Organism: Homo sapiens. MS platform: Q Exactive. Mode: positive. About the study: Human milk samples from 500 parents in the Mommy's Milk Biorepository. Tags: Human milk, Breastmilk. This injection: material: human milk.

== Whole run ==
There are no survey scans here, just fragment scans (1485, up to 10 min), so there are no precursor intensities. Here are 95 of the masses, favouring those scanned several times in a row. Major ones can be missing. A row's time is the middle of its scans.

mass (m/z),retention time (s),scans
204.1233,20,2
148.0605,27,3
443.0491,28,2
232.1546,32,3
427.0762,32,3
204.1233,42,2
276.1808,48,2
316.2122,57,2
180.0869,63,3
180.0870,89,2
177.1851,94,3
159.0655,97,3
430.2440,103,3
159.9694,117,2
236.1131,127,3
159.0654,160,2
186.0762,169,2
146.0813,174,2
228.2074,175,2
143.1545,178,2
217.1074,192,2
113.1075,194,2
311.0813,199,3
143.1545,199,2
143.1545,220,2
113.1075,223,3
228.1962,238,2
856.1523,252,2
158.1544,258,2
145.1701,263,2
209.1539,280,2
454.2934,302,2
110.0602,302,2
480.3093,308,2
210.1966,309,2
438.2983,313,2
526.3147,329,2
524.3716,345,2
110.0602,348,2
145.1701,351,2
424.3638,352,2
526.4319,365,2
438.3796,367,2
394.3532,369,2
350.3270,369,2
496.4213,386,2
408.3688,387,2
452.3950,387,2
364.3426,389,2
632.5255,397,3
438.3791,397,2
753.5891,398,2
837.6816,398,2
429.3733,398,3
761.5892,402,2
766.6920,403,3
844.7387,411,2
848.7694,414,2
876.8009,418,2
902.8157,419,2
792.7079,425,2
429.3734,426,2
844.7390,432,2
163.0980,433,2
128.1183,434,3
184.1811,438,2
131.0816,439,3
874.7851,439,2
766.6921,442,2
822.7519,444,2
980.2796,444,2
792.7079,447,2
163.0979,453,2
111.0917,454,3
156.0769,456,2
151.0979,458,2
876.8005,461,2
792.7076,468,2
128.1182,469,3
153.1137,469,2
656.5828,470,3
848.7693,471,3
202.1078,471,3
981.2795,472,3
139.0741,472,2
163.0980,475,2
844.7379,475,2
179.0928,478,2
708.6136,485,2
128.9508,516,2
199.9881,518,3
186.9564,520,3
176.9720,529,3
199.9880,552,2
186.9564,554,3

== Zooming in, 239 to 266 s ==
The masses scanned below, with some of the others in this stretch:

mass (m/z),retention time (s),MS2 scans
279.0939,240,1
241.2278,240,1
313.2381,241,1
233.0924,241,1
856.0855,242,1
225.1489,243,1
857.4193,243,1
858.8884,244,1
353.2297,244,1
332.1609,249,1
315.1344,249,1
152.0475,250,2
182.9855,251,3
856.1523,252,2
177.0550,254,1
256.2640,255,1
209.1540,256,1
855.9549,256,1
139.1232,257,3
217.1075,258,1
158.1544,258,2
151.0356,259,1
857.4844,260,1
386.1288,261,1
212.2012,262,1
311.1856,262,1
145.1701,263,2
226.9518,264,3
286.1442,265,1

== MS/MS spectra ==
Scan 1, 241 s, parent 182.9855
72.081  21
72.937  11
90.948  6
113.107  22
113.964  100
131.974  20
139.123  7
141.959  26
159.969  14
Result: Likely inorganic or metal-containing ion. Estimated probability 0.80.

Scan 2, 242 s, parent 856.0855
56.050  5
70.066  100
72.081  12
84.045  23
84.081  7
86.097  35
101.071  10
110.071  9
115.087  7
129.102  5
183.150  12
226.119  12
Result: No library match. Formula: undetermined. Small ions: 129.102 C6H13N2O+, 115.087 C5H11N2O+, 110.071 C5H8N3+, 101.071 C4H9N2O+, 86.097 C5H12N+, 84.081 C5H10N+, 84.045 C4H6NO+, 72.081 C4H10N+, 70.066 C4H8N+. Possible markers: 86.097 (leucine or isoleucine immonium), 84.045 (glutamate or glutamine fragment), 70.066 (proline immonium).

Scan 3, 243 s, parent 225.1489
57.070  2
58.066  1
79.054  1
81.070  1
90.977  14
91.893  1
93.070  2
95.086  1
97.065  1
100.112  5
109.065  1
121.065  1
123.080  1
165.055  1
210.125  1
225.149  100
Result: Likely formula C13H20O3 ([M+H]+, ion C13H21O3+).

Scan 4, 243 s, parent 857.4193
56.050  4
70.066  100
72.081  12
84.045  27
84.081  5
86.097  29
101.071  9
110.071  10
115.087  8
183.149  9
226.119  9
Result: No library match. Formula: undetermined. Small ions: 115.087 C5H11N2O+, 110.071 C5H8N3+, 101.071 C4H9N2O+, 86.097 C5H12N+, 84.045 C4H6NO+, 72.081 C4H10N+, 70.066 C4H8N+. Possible markers: 86.097 (leucine or isoleucine immonium), 84.045 (glutamate or glutamine fragment), 70.066 (proline immonium).

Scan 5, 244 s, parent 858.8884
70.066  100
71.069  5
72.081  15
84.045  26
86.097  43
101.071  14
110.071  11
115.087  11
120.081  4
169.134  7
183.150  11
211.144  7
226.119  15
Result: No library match. Formula: undetermined. Small ions: 169.134 C9H17N2O+, 115.087 C5H11N2O+, 110.071 C5H8N3+, 101.071 C4H9N2O+, 86.097 C5H12N+, 84.045 C4H6NO+, 72.081 C4H10N+, 70.066 C4H8N+. Possible markers: 86.097 (leucine or isoleucine immonium), 84.045 (glutamate or glutamine fragment), 70.066 (proline immonium).

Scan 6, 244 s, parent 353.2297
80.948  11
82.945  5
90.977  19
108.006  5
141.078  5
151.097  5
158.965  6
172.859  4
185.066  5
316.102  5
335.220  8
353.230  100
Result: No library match. Formula: undetermined. Neutral losses: H2O to 335.220. Small ions: 151.097 C6H15O4+, 141.078 C5H9N4O+.

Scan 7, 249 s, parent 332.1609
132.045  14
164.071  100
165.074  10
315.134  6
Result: [M+NH4]+ of C17H18N2O4, probably COC(=O)Nc1ccc(Cc2ccc(NC(=O)OC)cc2)cc1. Estimated probability 0.80. Class: Benzene and substituted derivatives.
Fragment ions: 315.134 = C17H19N2O4+ (NH3 lost) | 164.071 = C9H10NO2+ | 132.045 = C8H6NO+
Chance of each structure for C17H18N2O4 [M+NH4]+: COC(=O)Nc1ccc(Cc2ccc(NC(=O)OC)cc2)cc1: 0.80 | not listed: 0.20

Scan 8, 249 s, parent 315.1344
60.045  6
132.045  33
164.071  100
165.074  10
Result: Elutes with scan 7, and together they fit one molecule, C17H18N2O4, as [M+NH4]+ there and [M+H]+ here. [M+H]+ of C17H18N2O4, probably COC(=O)Nc1ccc(Cc2ccc(NC(=O)OC)cc2)cc1. Estimated probability 0.74.
Fragment ions: 164.071 = C9H10NO2+ | 132.045 = C8H6NO+ | 60.045 = C2H6NO+
Chance of each structure for C17H18N2O4 [M+H]+: COC(=O)Nc1ccc(Cc2ccc(NC(=O)OC)cc2)cc1: 0.74 | not listed: 0.26

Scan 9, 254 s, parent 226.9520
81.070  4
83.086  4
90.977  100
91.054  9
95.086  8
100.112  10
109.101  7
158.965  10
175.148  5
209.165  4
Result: Likely salt cluster ion. Estimated probability 0.97.

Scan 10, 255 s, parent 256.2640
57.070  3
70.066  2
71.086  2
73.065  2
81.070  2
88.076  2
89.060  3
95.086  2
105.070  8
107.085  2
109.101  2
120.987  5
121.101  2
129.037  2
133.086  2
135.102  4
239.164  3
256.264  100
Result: Likely formula C16H33NO ([M+H]+, ion C16H34NO+).

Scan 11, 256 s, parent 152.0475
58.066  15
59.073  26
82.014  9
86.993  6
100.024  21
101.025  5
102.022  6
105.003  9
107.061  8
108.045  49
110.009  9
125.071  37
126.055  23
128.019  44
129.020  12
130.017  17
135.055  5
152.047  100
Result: Best ion formula, uncertain: C6H11KNO+. This ion alone may not settle the call. Some main peaks are unassigned, so the spectrum may be mixed.

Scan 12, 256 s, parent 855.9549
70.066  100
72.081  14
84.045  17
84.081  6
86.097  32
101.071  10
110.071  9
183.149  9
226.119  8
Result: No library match. Formula: undetermined. Small ions: 110.071 C5H8N3+, 101.071 C4H9N2O+, 86.097 C5H12N+, 84.081 C5H10N+, 84.045 C4H6NO+, 72.081 C4H10N+, 70.066 C4H8N+. Possible markers: 86.097 (leucine or isoleucine immonium), 84.045 (glutamate or glutamine fragment), 70.066 (proline immonium).

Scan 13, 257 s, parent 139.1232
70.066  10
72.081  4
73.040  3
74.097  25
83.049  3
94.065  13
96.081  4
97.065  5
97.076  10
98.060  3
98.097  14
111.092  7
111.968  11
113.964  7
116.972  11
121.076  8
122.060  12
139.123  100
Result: Best ion formula, uncertain: C8H15N2+. Estimated probability 0.85.
Fragment ions: 139.123 = C8H15N2+ precursor | 111.092 = C6H11N2+ (C2H4 lost) | 98.097 = C6H12N+ (C2H3N lost) | 97.076 = C5H9N2+ (C3H6 lost) | 96.081 = C6H10N+ (C2H5N lost) | 94.065 = C6H8N+ (C2H7N lost) | 74.097 = C4H12N+ (C4H3N lost) | 72.081 = C4H10N+ (C4H5N lost) | 70.066 = C4H8N+ (C4H7N lost)

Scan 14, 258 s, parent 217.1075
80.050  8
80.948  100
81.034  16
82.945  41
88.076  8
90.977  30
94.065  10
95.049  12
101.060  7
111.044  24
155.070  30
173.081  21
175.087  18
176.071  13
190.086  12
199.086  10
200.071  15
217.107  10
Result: Best ion formula, uncertain: C10H17O5+. The call may need more than this one scan. Some main peaks are unassigned, so the spectrum may be mixed.

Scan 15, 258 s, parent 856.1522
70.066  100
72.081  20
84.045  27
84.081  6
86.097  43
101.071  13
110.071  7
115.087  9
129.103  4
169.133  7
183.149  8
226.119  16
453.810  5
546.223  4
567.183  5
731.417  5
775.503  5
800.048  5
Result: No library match. Formula: undetermined. Small ions: 169.133 C9H17N2O+, 115.087 C5H11N2O+, 110.071 C5H8N3+, 101.071 C4H9N2O+, 86.097 C5H12N+, 84.081 C5H10N+, 84.045 C4H6NO+, 72.081 C4H10N+, 70.066 C4H8N+. Possible markers: 86.097 (leucine or isoleucine immonium), 84.045 (glutamate or glutamine fragment), 70.066 (proline immonium).

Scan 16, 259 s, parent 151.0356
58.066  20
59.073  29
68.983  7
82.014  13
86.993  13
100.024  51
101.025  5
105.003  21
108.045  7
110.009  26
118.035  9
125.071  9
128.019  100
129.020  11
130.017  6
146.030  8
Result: Likely magnesium adduct ion: MgC5H7N2O2+. This scan alone may not settle the call. Estimated probability 0.77.

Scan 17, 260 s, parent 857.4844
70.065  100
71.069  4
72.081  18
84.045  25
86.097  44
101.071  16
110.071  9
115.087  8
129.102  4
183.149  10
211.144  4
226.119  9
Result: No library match. Formula: undetermined. Small ions: 115.087 C5H11N2O+, 110.071 C5H8N3+, 101.071 C4H9N2O+, 86.097 C5H12N+, 84.045 C4H6NO+, 72.081 C4H10N+, 70.065 C4H8N+. Possible markers: 86.097 (leucine or isoleucine immonium), 84.045 (glutamate or glutamine fragment), 70.065 (proline immonium).

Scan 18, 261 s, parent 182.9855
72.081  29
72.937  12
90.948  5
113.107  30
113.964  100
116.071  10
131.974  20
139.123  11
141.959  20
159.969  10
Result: Likely inorganic or metal-containing ion. Estimated probability 0.80.

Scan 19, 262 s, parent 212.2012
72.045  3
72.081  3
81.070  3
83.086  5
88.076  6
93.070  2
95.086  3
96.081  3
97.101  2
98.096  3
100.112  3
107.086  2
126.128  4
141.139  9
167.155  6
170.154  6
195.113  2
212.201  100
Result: Best ion formula, uncertain: C13H26NO+. Estimated probability 0.90.
Fragment ions: 212.201 = C13H26NO+ precursor | 170.154 = C10H20NO+ (C3H6 lost) | 126.128 = C8H16N+ (C5H10O lost) | 107.086 = C8H11+ | 100.112 = C6H14N+ | 98.096 = C6H12N+ | 97.101 = C7H13+ | 96.081 = C6H10N+ | 95.086 = C7H11+ | 93.070 = C7H9+ | 88.076 = C4H10NO+ | 83.086 = C6H11+ | 81.070 = C6H9+ | 72.081 = C4H10N+ | 72.045 = C3H6NO+

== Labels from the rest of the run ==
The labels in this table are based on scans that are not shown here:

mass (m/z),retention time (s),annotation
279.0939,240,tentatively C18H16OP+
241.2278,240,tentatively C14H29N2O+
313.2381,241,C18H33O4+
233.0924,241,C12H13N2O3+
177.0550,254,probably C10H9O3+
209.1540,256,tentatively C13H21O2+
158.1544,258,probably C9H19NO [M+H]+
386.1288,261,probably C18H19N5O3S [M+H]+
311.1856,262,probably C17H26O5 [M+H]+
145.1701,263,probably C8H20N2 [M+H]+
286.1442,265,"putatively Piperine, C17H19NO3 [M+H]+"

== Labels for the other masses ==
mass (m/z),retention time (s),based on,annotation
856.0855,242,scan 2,unlabelled
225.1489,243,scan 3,probably C13H20O3 [M+H]+
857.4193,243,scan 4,unlabelled
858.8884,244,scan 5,unlabelled
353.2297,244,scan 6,unlabelled
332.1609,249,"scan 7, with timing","probably [M+NH4]+ of the molecule that gives 315.1344 (likely COC(=O)Nc1ccc(Cc2ccc(NC(=O)OC)cc2)cc1), usually a lab contaminant"
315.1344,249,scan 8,"likely COC(=O)Nc1ccc(Cc2ccc(NC(=O)OC)cc2)cc1, C17H18N2O4 [M+H]+, usually a lab contaminant"
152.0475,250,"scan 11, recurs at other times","tentatively C6H11KNO+ (the spectrum may be mixed) (perhaps background, or a peak's tail)"
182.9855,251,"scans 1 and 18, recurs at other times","probably an inorganic or metal-containing ion (perhaps background, or a peak's tail)"
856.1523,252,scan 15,unlabelled
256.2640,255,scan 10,probably C16H33NO [M+H]+
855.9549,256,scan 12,unlabelled
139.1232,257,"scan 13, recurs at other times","tentatively C8H15N2+ (perhaps background, or a peak's tail)"
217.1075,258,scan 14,tentatively C10H17O5+ (the spectrum may be mixed)
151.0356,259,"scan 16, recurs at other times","probably a magnesium adduct ion (perhaps background, or a peak's tail)"
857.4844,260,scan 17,unlabelled
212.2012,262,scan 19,tentatively C13H26NO+
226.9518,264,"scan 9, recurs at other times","probably a salt cluster ion (perhaps background, or a peak's tail)"

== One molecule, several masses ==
- At 249 s, 2 masses probably come from one molecule, likely COC(=O)Nc1ccc(Cc2ccc(NC(=O)OC)cc2)cc1 (C17H18N2O4), usually a lab contaminant: 315.1344 [M+H]+ and 332.1609 [M+NH4]+.